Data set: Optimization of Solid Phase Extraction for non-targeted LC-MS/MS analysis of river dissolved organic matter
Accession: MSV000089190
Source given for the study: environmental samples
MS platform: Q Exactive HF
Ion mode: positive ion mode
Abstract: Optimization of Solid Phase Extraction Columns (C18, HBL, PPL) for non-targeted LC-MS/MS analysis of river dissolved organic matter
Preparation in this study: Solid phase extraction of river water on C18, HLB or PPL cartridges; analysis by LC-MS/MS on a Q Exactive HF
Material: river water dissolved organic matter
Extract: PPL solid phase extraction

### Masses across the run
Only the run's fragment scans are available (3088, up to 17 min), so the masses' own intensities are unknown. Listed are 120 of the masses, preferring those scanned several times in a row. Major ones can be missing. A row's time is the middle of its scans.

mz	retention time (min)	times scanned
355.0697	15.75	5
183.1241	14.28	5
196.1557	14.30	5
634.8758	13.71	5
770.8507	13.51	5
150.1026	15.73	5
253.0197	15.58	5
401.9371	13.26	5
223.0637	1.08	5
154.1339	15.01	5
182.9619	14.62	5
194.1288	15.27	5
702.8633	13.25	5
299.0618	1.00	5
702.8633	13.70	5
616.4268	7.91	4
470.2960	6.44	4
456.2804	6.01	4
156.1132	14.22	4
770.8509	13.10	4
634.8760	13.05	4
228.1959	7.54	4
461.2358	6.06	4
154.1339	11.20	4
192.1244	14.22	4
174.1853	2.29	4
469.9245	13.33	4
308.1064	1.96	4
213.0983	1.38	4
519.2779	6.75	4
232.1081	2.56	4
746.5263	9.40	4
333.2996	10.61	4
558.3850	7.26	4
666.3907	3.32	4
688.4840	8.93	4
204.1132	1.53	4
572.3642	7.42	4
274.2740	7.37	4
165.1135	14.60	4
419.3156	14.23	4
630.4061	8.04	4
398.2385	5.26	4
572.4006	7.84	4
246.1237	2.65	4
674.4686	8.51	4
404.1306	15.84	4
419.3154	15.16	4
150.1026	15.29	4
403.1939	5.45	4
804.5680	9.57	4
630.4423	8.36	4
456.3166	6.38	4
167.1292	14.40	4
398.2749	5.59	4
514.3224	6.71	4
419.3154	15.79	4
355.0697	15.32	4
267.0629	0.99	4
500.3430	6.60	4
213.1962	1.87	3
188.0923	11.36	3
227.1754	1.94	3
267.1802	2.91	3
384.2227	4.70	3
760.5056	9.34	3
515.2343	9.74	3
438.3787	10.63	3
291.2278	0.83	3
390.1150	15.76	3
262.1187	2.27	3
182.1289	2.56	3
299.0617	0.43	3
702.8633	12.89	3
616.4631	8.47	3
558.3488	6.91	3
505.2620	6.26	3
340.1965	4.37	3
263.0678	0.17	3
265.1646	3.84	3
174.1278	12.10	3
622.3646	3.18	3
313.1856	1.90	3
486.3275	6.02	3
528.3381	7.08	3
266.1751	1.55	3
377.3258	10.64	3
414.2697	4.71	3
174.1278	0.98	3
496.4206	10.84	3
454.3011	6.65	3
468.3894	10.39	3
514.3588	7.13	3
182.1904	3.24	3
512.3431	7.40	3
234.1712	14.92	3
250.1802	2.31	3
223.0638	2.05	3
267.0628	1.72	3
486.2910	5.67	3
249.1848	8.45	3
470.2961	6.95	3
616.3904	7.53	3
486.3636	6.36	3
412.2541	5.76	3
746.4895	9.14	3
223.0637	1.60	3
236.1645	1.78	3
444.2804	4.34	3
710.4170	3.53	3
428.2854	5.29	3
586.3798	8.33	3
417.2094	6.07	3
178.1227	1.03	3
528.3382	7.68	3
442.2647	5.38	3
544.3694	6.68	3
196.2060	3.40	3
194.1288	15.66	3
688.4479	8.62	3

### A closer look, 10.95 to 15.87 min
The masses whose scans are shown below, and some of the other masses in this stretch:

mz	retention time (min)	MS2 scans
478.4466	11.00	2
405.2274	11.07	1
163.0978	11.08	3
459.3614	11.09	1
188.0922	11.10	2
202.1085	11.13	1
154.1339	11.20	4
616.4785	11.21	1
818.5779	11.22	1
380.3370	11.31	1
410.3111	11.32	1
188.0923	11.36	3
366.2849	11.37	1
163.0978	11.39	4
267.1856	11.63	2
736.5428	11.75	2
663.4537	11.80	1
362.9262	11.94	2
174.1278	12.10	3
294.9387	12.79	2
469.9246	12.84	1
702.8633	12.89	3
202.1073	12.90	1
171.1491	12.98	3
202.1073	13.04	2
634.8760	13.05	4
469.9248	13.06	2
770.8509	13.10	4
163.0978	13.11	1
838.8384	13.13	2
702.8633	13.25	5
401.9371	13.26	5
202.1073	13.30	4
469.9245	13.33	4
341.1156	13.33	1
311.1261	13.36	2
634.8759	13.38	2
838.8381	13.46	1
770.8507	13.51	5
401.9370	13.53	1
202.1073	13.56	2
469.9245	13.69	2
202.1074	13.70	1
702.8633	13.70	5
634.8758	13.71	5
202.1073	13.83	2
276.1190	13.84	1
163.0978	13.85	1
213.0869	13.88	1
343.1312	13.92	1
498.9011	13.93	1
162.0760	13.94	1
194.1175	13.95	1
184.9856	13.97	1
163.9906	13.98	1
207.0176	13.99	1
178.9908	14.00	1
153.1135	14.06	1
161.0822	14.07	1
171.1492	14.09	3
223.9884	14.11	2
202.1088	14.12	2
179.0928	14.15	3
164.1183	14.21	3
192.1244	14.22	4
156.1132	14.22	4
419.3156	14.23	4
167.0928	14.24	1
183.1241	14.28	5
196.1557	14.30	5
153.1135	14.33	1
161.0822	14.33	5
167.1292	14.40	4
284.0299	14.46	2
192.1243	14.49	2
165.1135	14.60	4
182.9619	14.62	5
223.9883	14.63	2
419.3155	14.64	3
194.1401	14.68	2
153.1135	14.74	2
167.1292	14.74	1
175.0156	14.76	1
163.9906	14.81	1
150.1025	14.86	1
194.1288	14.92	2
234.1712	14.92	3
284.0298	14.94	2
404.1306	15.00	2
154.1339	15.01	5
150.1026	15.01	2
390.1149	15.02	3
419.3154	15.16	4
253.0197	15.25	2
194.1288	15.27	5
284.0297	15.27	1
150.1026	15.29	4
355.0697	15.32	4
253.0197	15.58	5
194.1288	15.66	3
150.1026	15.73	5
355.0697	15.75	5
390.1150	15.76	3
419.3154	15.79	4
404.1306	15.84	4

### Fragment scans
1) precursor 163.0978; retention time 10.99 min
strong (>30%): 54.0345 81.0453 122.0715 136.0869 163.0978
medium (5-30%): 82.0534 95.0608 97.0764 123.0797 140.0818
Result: The ion is C8H11N4+.
Fragment ions:
  m/z 54.0345 C3H4N+
  m/z 81.0453 C4H5N2+ (loss of C4H6N2)
  m/z 95.0608 C5H7N2+ (loss of C3H4N2)
  m/z 97.0764 C5H9N2+ (loss of C3H2N2)
  m/z 122.0715 C6H8N3+ (loss of C2H3N)
  m/z 136.0869 C7H10N3+ (loss of HCN)
  m/z 163.0978 precursor

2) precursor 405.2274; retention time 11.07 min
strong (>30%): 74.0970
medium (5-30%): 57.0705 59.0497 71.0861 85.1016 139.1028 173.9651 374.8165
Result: Small ions: 85.1016 C6H13+, 59.0497 C3H7O+.

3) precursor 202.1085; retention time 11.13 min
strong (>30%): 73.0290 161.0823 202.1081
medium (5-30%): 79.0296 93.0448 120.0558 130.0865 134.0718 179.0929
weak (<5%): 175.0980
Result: The ion is C10H12N5+. A better scan would help confirm this.
Fragment ions:
  m/z 79.0296 C4H3N2+
  m/z 93.0448 C5H5N2+
  m/z 120.0558 C6H6N3+ (loss of C4H6N2)
  m/z 134.0718 C7H8N3+ (loss of C3H4N2)
  m/z 161.0823 C8H9N4+ (loss of C2H3N)
  m/z 175.0980 C9H11N4+ (loss of HCN)
  m/z 202.1081 precursor

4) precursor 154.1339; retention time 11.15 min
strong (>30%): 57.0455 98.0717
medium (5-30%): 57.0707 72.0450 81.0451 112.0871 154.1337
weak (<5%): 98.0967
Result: Likely formula C8H15N3 ([M+H]+, ion C8H16N3+).
Fragment ions:
  m/z 57.0455 C2H5N2+ (loss of C6H11N)
  m/z 57.0707 C4H9+ (loss of C4H7N3)
  m/z 81.0451 C4H5N2+ (loss of C4H11N)
  m/z 98.0717 C4H8N3+ (loss of C4H8)
  m/z 98.0967 C6H12N+ (loss of C2H4N2)
  m/z 112.0871 C5H10N3+ (loss of C3H6)
  m/z 154.1337 precursor

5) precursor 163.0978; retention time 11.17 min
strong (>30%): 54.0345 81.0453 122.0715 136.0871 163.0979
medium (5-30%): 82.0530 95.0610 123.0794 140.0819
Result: The ion is C8H11N4+.
Fragment ions:
  m/z 54.0345 C3H4N+
  m/z 81.0453 C4H5N2+ (loss of C4H6N2)
  m/z 95.0610 C5H7N2+ (loss of C3H4N2)
  m/z 122.0715 C6H8N3+ (loss of C2H3N)
  m/z 136.0871 C7H10N3+ (loss of HCN)
  m/z 163.0979 precursor

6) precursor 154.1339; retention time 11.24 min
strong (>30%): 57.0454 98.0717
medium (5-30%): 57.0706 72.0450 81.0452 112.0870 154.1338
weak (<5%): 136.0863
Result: Likely formula C8H15N3 ([M+H]+, ion C8H16N3+).
Fragment ions:
  m/z 57.0454 C2H5N2+ (loss of C6H11N)
  m/z 57.0706 C4H9+ (loss of C4H7N3)
  m/z 81.0452 C4H5N2+ (loss of C4H11N)
  m/z 98.0717 C4H8N3+ (loss of C4H8)
  m/z 112.0870 C5H10N3+ (loss of C3H6)
  m/z 154.1338 precursor

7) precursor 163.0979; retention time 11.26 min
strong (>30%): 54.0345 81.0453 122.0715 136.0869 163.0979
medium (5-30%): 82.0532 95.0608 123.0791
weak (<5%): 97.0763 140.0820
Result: The ion is C8H11N4+.
Fragment ions:
  m/z 54.0345 C3H4N+
  m/z 81.0453 C4H5N2+ (loss of C4H6N2)
  m/z 95.0608 C5H7N2+ (loss of C3H4N2)
  m/z 97.0763 C5H9N2+ (loss of C3H2N2)
  m/z 122.0715 C6H8N3+ (loss of C2H3N)
  m/z 136.0869 C7H10N3+ (loss of HCN)
  m/z 163.0979 precursor

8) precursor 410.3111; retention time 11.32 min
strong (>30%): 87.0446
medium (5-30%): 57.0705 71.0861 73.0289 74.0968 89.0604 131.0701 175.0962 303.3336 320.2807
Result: Likely formula C20H40O7 ([M+NH4]+, ion C20H44NO7+).
Fragment ions:
  m/z 57.0705 C4H9+
  m/z 71.0861 C5H11+
  m/z 73.0289 C3H5O2+
  m/z 87.0446 C4H7O2+
  m/z 89.0604 C4H9O2+
  m/z 131.0701 C6H11O3+
  m/z 175.0962 C8H15O4+
  m/z 320.2807 C17H38NO4+ (loss of C3H6O3)
Chance of each structure for C20H40O7 [M+NH4]+:
  CCCCCCCCOCCOCCOCCOCCOCCOC(C)=O: 0.41
  CCCCCCCCOCCOCCOCCOCCOCCC(=O)OC: 0.06
  other: 0.53

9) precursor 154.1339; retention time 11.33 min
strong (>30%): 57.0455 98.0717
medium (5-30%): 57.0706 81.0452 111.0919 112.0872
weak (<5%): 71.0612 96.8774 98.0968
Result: Likely formula C8H15N3 ([M+H]+, ion C8H16N3+).
Fragment ions:
  m/z 57.0455 C2H5N2+ (loss of C6H11N)
  m/z 57.0706 C4H9+ (loss of C4H7N3)
  m/z 71.0612 C3H7N2+ (loss of C5H9N)
  m/z 81.0452 C4H5N2+ (loss of C4H11N)
  m/z 98.0717 C4H8N3+ (loss of C4H8)
  m/z 98.0968 C6H12N+ (loss of C2H4N2)
  m/z 111.0919 C6H11N2+ (loss of C2H5N)
  m/z 112.0872 C5H10N3+ (loss of C3H6)

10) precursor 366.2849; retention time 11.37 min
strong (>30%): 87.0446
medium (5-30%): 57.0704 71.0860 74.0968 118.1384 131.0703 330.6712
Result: The ion is C18H40NO6+.
Fragment ions:
  m/z 57.0704 C4H9+
  m/z 71.0860 C5H11+
  m/z 87.0446 C4H7O2+
  m/z 131.0703 C6H11O3+

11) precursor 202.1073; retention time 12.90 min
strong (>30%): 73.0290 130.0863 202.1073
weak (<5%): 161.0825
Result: The ion is C9H16NO4+. Class: Carboxylic acids and derivatives.
Fragment ions:
  m/z 73.0290 C3H5O2+
  m/z 130.0863 C6H12NO2+ (loss of C3H4O2)
  m/z 202.1073 precursor

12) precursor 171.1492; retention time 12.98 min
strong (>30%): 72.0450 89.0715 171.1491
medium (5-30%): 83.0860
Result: Likely formula C9H18N2O ([M+H]+, ion C9H19N2O+).
Fragment ions:
  m/z 72.0450 C3H6NO+ (loss of C6H13N)
  m/z 83.0860 C6H11+ (loss of C3H8N2O)
  m/z 89.0715 C3H9N2O+ (loss of C6H10)
  m/z 171.1491 precursor
Chance of each structure for C9H18N2O [M+H]+:
  3-Cyclohexyl-1,1-dimethylurea, CN(C)C(=O)NC1CCCCC1: 0.14
  other: 0.86

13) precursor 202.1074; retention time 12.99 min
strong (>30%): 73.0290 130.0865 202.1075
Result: The ion is C9H16NO4+. Class: Carboxylic acids and derivatives.
Fragment ions:
  m/z 73.0290 C3H5O2+
  m/z 130.0865 C6H12NO2+ (loss of C3H4O2)
  m/z 202.1075 precursor

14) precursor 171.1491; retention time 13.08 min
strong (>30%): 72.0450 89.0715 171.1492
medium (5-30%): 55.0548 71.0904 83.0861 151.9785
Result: Likely formula C9H18N2O ([M+H]+, ion C9H19N2O+).
Fragment ions:
  m/z 55.0548 C4H7+
  m/z 72.0450 C3H6NO+ (loss of C6H13N)
  m/z 83.0861 C6H11+ (loss of C3H8N2O)
  m/z 89.0715 C3H9N2O+ (loss of C6H10)
  m/z 171.1492 precursor
Chance of each structure for C9H18N2O [M+H]+:
  3-Cyclohexyl-1,1-dimethylurea, CN(C)C(=O)NC1CCCCC1: 0.14
  other: 0.86

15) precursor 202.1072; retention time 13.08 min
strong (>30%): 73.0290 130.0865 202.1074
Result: The ion is C9H16NO4+. Class: Carboxylic acids and derivatives.
Fragment ions:
  m/z 73.0290 C3H5O2+
  m/z 130.0865 C6H12NO2+ (loss of C3H4O2)
  m/z 202.1074 precursor

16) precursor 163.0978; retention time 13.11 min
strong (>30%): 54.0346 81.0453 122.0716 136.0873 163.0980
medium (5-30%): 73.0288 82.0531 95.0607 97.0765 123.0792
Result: The ion is C8H11N4+.
Fragment ions:
  m/z 54.0346 C3H4N+
  m/z 81.0453 C4H5N2+ (loss of C4H6N2)
  m/z 95.0607 C5H7N2+ (loss of C3H4N2)
  m/z 97.0765 C5H9N2+ (loss of C3H2N2)
  m/z 122.0716 C6H8N3+ (loss of C2H3N)
  m/z 136.0873 C7H10N3+ (loss of HCN)
  m/z 163.0980 precursor

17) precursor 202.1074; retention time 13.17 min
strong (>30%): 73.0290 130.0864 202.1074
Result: The ion is C9H16NO4+. Class: Carboxylic acids and derivatives.
Fragment ions:
  m/z 73.0290 C3H5O2+
  m/z 130.0864 C6H12NO2+ (loss of C3H4O2)
  m/z 202.1074 precursor

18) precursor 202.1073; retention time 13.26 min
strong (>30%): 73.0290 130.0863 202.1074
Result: The ion is C9H16NO4+. Class: Carboxylic acids and derivatives.
Fragment ions:
  m/z 73.0290 C3H5O2+
  m/z 130.0863 C6H12NO2+ (loss of C3H4O2)
  m/z 202.1074 precursor

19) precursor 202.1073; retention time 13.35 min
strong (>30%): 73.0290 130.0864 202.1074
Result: The ion is C9H16NO4+. Class: Carboxylic acids and derivatives.
Fragment ions:
  m/z 73.0290 C3H5O2+
  m/z 130.0864 C6H12NO2+ (loss of C3H4O2)
  m/z 202.1074 precursor

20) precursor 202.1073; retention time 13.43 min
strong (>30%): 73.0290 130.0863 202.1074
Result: The ion is C9H16NO4+. Class: Carboxylic acids and derivatives.
Fragment ions:
  m/z 73.0290 C3H5O2+
  m/z 130.0863 C6H12NO2+ (loss of C3H4O2)
  m/z 202.1074 precursor

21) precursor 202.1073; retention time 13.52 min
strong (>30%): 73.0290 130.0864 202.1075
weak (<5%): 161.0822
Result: The ion is C9H16NO4+. Class: Carboxylic acids and derivatives.
Fragment ions:
  m/z 73.0290 C3H5O2+
  m/z 130.0864 C6H12NO2+ (loss of C3H4O2)
  m/z 202.1075 precursor

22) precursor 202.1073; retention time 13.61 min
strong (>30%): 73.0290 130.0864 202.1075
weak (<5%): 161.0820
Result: The ion is C9H16NO4+. Class: Carboxylic acids and derivatives.
Fragment ions:
  m/z 73.0290 C3H5O2+
  m/z 130.0864 C6H12NO2+ (loss of C3H4O2)
  m/z 161.0820 C7H13O4+ (loss of C2H3N)
  m/z 202.1075 precursor

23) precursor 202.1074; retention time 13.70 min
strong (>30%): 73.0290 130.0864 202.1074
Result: The ion is C9H16NO4+. Class: Carboxylic acids and derivatives.
Fragment ions:
  m/z 73.0290 C3H5O2+
  m/z 130.0864 C6H12NO2+ (loss of C3H4O2)
  m/z 202.1074 precursor

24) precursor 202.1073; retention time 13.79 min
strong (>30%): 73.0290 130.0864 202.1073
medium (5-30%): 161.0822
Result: The ion is C9H16NO4+. Class: Carboxylic acids and derivatives.
Fragment ions:
  m/z 73.0290 C3H5O2+
  m/z 130.0864 C6H12NO2+ (loss of C3H4O2)
  m/z 202.1073 precursor

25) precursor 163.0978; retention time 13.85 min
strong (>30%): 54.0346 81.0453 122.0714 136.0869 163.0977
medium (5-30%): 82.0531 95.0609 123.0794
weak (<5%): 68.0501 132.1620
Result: The ion is C8H11N4+.
Fragment ions:
  m/z 54.0346 C3H4N+
  m/z 68.0501 C4H6N+ (loss of C4H5N3)
  m/z 81.0453 C4H5N2+ (loss of C4H6N2)
  m/z 95.0609 C5H7N2+ (loss of C3H4N2)
  m/z 122.0714 C6H8N3+ (loss of C2H3N)
  m/z 123.0794 C6H9N3+•
  m/z 136.0869 C7H10N3+ (loss of HCN)
  m/z 163.0977 precursor

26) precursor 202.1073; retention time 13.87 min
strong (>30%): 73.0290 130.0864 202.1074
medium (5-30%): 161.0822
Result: The ion is C9H16NO4+. Class: Carboxylic acids and derivatives.
Fragment ions:
  m/z 73.0290 C3H5O2+
  m/z 130.0864 C6H12NO2+ (loss of C3H4O2)
  m/z 202.1074 precursor

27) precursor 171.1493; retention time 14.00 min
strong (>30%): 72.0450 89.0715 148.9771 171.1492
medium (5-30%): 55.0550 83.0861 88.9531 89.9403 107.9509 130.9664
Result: Likely formula C9H18N2O ([M+H]+, ion C9H19N2O+).
Fragment ions:
  m/z 55.0550 C4H7+
  m/z 72.0450 C3H6NO+ (loss of C6H13N)
  m/z 83.0861 C6H11+ (loss of C3H8N2O)
  m/z 89.0715 C3H9N2O+ (loss of C6H10)
  m/z 171.1492 precursor
Chance of each structure for C9H18N2O [M+H]+:
  3-Cyclohexyl-1,1-dimethylurea, CN(C)C(=O)NC1CCCCC1: 0.50
  other: 0.50

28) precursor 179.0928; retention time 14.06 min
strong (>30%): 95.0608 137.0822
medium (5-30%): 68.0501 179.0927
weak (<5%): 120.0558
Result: The ion is C8H11N4O+.
Fragment ions:
  m/z 68.0501 C4H6N+
  m/z 95.0608 C5H7N2+ (loss of C3H4N2O)
  m/z 120.0558 C6H6N3+ (loss of C2H5NO)
  m/z 137.0822 C6H9N4+ (loss of C2H2O)
  m/z 179.0927 precursor

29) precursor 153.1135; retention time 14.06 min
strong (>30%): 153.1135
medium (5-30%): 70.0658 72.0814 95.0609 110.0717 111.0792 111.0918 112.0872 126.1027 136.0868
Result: The ion is C7H13N4+.
Fragment ions:
  m/z 70.0658 C4H8N+ (loss of C3H5N3)
  m/z 72.0814 C4H10N+ (loss of C3H3N3)
  m/z 95.0609 C5H7N2+ (loss of C2H6N2)
  m/z 110.0717 C5H8N3+ (loss of C2H5N)
  m/z 111.0918 C6H11N2+ (loss of CH2N2)
  m/z 112.0872 C5H10N3+ (loss of C2H3N)
  m/z 126.1027 C6H12N3+ (loss of HCN)
  m/z 136.0868 C7H10N3+ (loss of NH3)
  m/z 153.1135 precursor

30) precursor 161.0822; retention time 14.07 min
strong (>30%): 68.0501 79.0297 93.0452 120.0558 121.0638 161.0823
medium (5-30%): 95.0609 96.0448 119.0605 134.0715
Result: The ion is C8H9N4+.
Fragment ions:
  m/z 68.0501 C4H6N+ (loss of C4H3N3)
  m/z 79.0297 C4H3N2+ (loss of C4H6N2)
  m/z 93.0452 C5H5N2+ (loss of C3H4N2)
  m/z 95.0609 C5H7N2+ (loss of C3H2N2)
  m/z 119.0605 C7H7N2+ (loss of CH2N2)
  m/z 120.0558 C6H6N3+ (loss of C2H3N)
  m/z 121.0638 C6H7N3+•
  m/z 134.0715 C7H8N3+ (loss of HCN)
  m/z 161.0823 precursor

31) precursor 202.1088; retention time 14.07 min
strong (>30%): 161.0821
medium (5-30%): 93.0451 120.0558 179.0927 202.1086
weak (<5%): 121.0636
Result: The ion is C10H12N5+.
Fragment ions:
  m/z 93.0451 C5H5N2+
  m/z 120.0558 C6H6N3+ (loss of C4H6N2)
  m/z 161.0821 C8H9N4+ (loss of C2H3N)
  m/z 202.1086 precursor

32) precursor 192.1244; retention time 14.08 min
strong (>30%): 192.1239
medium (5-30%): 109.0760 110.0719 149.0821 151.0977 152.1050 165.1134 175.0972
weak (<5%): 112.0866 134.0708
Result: The ion is C9H14N5+.
Fragment ions:
  m/z 109.0760 C6H9N2+ (loss of C3H5N3)
  m/z 110.0719 C5H8N3+ (loss of C4H6N2)
  m/z 112.0866 C5H10N3+ (loss of C4H4N2)
  m/z 134.0708 C7H8N3+ (loss of C2H6N2)
  m/z 149.0821 C7H9N4+ (loss of C2H5N)
  m/z 151.0977 C7H11N4+ (loss of C2H3N)
  m/z 152.1050 C7H12N4+•
  m/z 165.1134 C8H13N4+ (loss of HCN)
  m/z 175.0972 C9H11N4+ (loss of NH3)
  m/z 192.1239 precursor

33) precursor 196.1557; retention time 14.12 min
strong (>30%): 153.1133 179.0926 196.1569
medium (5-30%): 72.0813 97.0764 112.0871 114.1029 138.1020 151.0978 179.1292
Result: The ion is C9H18N5+.
Fragment ions:
  m/z 72.0813 C4H10N+
  m/z 97.0764 C5H9N2+ (loss of C4H9N3)
  m/z 112.0871 C5H10N3+ (loss of C4H8N2)
  m/z 114.1029 C5H12N3+ (loss of C4H6N2)
  m/z 138.1020 C7H12N3+ (loss of C2H6N2)
  m/z 151.0978 C7H11N4+ (loss of C2H7N)
  m/z 153.1133 C7H13N4+ (loss of C2H5N)
  m/z 179.1292 C9H15N4+ (loss of NH3)
  m/z 196.1569 precursor

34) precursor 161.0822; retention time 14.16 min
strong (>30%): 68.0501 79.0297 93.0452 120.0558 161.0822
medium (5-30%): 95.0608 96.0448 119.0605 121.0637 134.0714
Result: The ion is C8H9N4+.
Fragment ions:
  m/z 68.0501 C4H6N+ (loss of C4H3N3)
  m/z 79.0297 C4H3N2+ (loss of C4H6N2)
  m/z 93.0452 C5H5N2+ (loss of C3H4N2)
  m/z 95.0608 C5H7N2+ (loss of C3H2N2)
  m/z 119.0605 C7H7N2+ (loss of CH2N2)
  m/z 120.0558 C6H6N3+ (loss of C2H3N)
  m/z 121.0637 C6H7N3+•
  m/z 134.0714 C7H8N3+ (loss of HCN)
  m/z 161.0822 precursor

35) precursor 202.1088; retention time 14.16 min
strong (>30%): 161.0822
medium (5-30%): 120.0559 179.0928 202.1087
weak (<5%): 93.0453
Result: The ion is C10H12N5+.
Fragment ions:
  m/z 93.0453 C5H5N2+
  m/z 120.0559 C6H6N3+ (loss of C4H6N2)
  m/z 161.0822 C8H9N4+ (loss of C2H3N)
  m/z 202.1087 precursor

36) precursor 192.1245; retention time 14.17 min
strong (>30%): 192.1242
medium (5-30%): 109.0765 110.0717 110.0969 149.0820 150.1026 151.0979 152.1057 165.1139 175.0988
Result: The ion is C9H14N5+.
Fragment ions:
  m/z 109.0765 C6H9N2+ (loss of C3H5N3)
  m/z 110.0717 C5H8N3+ (loss of C4H6N2)
  m/z 110.0969 C7H12N+ (loss of C2H2N4)
  m/z 149.0820 C7H9N4+ (loss of C2H5N)
  m/z 150.1026 C8H12N3+ (loss of CH2N2)
  m/z 151.0979 C7H11N4+ (loss of C2H3N)
  m/z 152.1057 C7H12N4+•
  m/z 165.1139 C8H13N4+ (loss of HCN)
  m/z 175.0988 C9H11N4+ (loss of NH3)
  m/z 192.1242 precursor

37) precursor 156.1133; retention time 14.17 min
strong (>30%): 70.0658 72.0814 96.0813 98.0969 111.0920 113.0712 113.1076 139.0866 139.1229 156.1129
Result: The ion is C7H14N3O+.
Fragment ions:
  m/z 70.0658 C4H8N+ (loss of C3H6N2O)
  m/z 72.0814 C4H10N+ (loss of C3H4N2O)
  m/z 96.0813 C6H10N+ (loss of CH4N2O)
  m/z 98.0969 C6H12N+ (loss of CH2N2O)
  m/z 111.0920 C6H11N2+ (loss of CH3NO)
  m/z 113.0712 C5H9N2O+ (loss of C2H5N)
  m/z 113.1076 C6H13N2+ (loss of HNCO)
  m/z 139.0866 C7H11N2O+ (loss of NH3)
  m/z 156.1129 precursor

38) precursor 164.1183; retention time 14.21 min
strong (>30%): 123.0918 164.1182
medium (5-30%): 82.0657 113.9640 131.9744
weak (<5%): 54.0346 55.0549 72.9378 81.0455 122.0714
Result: The ion is C9H14N3+.
Fragment ions:
  m/z 54.0346 C3H4N+
  m/z 55.0549 C4H7+
  m/z 81.0455 C4H5N2+ (loss of C5H9N)
  m/z 82.0657 C5H8N+ (loss of C4H6N2)
  m/z 122.0714 C6H8N3+ (loss of C3H6)
  m/z 123.0918 C7H11N2+ (loss of C2H3N)
  m/z 164.1182 precursor

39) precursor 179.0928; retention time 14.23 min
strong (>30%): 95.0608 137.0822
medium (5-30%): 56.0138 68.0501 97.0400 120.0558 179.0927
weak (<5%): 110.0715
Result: The ion is C8H11N4O+.
Fragment ions:
  m/z 56.0138 C2H2NO+
  m/z 68.0501 C4H6N+
  m/z 95.0608 C5H7N2+ (loss of C3H4N2O)
  m/z 97.0400 C4H5N2O+ (loss of C4H6N2)
  m/z 110.0715 C5H8N3+ (loss of C3H3NO)
  m/z 120.0558 C6H6N3+ (loss of C2H5NO)
  m/z 137.0822 C6H9N4+ (loss of C2H2O)
  m/z 179.0927 precursor

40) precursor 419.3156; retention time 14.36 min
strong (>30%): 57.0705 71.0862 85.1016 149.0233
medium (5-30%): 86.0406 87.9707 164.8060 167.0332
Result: Small ions: 149.0233 C8H5O3+, 85.1016 C6H13+.

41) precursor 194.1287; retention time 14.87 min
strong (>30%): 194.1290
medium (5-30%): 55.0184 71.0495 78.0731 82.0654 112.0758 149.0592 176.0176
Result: Likely formula C10H15N3O ([M+H]+, ion C10H16N3O+).
Fragment ions:
  m/z 55.0184 C3H3O+
  m/z 71.0495 C4H7O+
  m/z 82.0654 C5H8N+
  m/z 112.0758 C6H10NO+ (loss of C4H6N2)
  m/z 194.1290 precursor
Chance of each structure for C10H15N3O [M+H]+:
  Sabcomeline, CON=C(C#N)C1CN2CCC1CC2: 0.17
  3-[2-cyanoethyl(4-oxobutyl)amino]propanenitrile, N#CCCN(CCC#N)CCCC=O: 0.04
  other: 0.79

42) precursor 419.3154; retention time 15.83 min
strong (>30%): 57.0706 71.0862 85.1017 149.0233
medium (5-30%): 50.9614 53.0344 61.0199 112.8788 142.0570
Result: Small ions: 149.0233 C8H5O3+, 85.1017 C6H13+.

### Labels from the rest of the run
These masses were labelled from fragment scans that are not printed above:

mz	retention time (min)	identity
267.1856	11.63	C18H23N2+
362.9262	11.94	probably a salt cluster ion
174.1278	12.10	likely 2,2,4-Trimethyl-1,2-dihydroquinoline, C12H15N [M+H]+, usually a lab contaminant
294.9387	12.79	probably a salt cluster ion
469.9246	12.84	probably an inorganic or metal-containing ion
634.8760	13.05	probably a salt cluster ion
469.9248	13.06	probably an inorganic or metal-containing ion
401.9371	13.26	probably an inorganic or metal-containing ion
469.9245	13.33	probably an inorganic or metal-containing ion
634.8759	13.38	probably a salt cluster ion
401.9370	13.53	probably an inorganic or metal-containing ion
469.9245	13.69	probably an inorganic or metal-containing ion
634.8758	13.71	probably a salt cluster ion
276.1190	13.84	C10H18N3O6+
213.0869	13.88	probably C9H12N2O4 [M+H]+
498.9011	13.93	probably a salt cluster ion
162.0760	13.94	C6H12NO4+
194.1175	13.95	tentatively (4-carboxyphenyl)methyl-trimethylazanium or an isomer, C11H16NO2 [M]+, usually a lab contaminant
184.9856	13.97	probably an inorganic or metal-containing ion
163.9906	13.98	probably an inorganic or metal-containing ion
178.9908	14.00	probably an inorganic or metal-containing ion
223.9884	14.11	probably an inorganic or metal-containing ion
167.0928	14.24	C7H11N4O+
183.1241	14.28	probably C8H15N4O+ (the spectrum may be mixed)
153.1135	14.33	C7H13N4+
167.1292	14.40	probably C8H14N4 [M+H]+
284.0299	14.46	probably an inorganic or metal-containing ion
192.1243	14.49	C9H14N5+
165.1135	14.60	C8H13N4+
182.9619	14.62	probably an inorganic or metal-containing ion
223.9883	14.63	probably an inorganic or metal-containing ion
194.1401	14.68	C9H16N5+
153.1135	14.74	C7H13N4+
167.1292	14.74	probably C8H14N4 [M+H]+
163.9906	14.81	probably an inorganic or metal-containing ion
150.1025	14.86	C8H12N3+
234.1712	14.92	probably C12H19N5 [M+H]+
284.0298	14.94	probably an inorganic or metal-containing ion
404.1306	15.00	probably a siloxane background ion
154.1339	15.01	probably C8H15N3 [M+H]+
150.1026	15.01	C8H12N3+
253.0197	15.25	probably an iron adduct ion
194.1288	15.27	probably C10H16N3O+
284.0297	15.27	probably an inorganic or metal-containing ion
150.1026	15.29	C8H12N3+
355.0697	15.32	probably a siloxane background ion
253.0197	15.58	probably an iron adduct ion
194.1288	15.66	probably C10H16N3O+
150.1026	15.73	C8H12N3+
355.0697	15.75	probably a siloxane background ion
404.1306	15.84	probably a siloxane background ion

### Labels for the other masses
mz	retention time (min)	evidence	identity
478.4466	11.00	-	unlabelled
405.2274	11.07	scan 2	unlabelled
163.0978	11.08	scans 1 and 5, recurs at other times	C8H11N4+ (perhaps background, or a peak's tail)
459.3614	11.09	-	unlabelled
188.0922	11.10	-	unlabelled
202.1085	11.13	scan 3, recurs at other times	probably C10H12N5+ (perhaps background, or a peak's tail)
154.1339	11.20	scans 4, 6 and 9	probably C8H15N3 [M+H]+
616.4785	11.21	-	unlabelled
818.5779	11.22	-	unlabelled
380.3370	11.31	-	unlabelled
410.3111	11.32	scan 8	probably C20H40O7 [M+NH4]+
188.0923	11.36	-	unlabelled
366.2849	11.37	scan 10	C18H40NO6+
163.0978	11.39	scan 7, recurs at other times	C8H11N4+ (perhaps background, or a peak's tail)
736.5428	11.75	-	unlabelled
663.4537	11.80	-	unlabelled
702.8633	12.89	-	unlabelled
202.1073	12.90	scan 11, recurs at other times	C9H16NO4+ (perhaps background, or a peak's tail)
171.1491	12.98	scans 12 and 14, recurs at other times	probably C9H18N2O [M+H]+ (perhaps background, or a peak's tail)
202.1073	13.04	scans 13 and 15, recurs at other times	C9H16NO4+ (perhaps background, or a peak's tail)
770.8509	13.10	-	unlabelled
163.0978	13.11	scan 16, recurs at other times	C8H11N4+ (perhaps background, or a peak's tail)
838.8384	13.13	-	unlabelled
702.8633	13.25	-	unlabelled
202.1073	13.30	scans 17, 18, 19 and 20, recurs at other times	C9H16NO4+ (perhaps background, or a peak's tail)
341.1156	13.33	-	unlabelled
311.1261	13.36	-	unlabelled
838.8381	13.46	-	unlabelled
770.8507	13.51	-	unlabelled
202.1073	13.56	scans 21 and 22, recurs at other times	C9H16NO4+ (perhaps background, or a peak's tail)
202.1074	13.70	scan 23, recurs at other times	C9H16NO4+ (perhaps background, or a peak's tail)
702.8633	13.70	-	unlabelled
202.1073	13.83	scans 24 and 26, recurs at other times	C9H16NO4+ (perhaps background, or a peak's tail)
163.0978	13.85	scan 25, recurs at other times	C8H11N4+ (perhaps background, or a peak's tail)
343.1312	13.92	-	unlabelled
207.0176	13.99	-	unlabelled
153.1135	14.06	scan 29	C7H13N4+
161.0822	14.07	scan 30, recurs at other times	C8H9N4+ (perhaps background, or a peak's tail)
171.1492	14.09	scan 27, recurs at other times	probably C9H18N2O [M+H]+ (perhaps background, or a peak's tail)
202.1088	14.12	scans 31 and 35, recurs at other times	C10H12N5+ (perhaps background, or a peak's tail)
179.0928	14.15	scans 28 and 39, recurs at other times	C8H11N4O+ (perhaps background, or a peak's tail)
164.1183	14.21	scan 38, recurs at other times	C9H14N3+ (perhaps background, or a peak's tail)
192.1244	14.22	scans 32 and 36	C9H14N5+
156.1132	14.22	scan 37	C7H14N3O+
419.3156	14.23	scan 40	unlabelled
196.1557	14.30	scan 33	C9H18N5+
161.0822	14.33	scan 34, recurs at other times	C8H9N4+ (perhaps background, or a peak's tail)
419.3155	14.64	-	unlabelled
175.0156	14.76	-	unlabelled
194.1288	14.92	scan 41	probably C10H15N3O [M+H]+
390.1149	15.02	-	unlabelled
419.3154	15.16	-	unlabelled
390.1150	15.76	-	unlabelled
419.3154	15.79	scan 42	unlabelled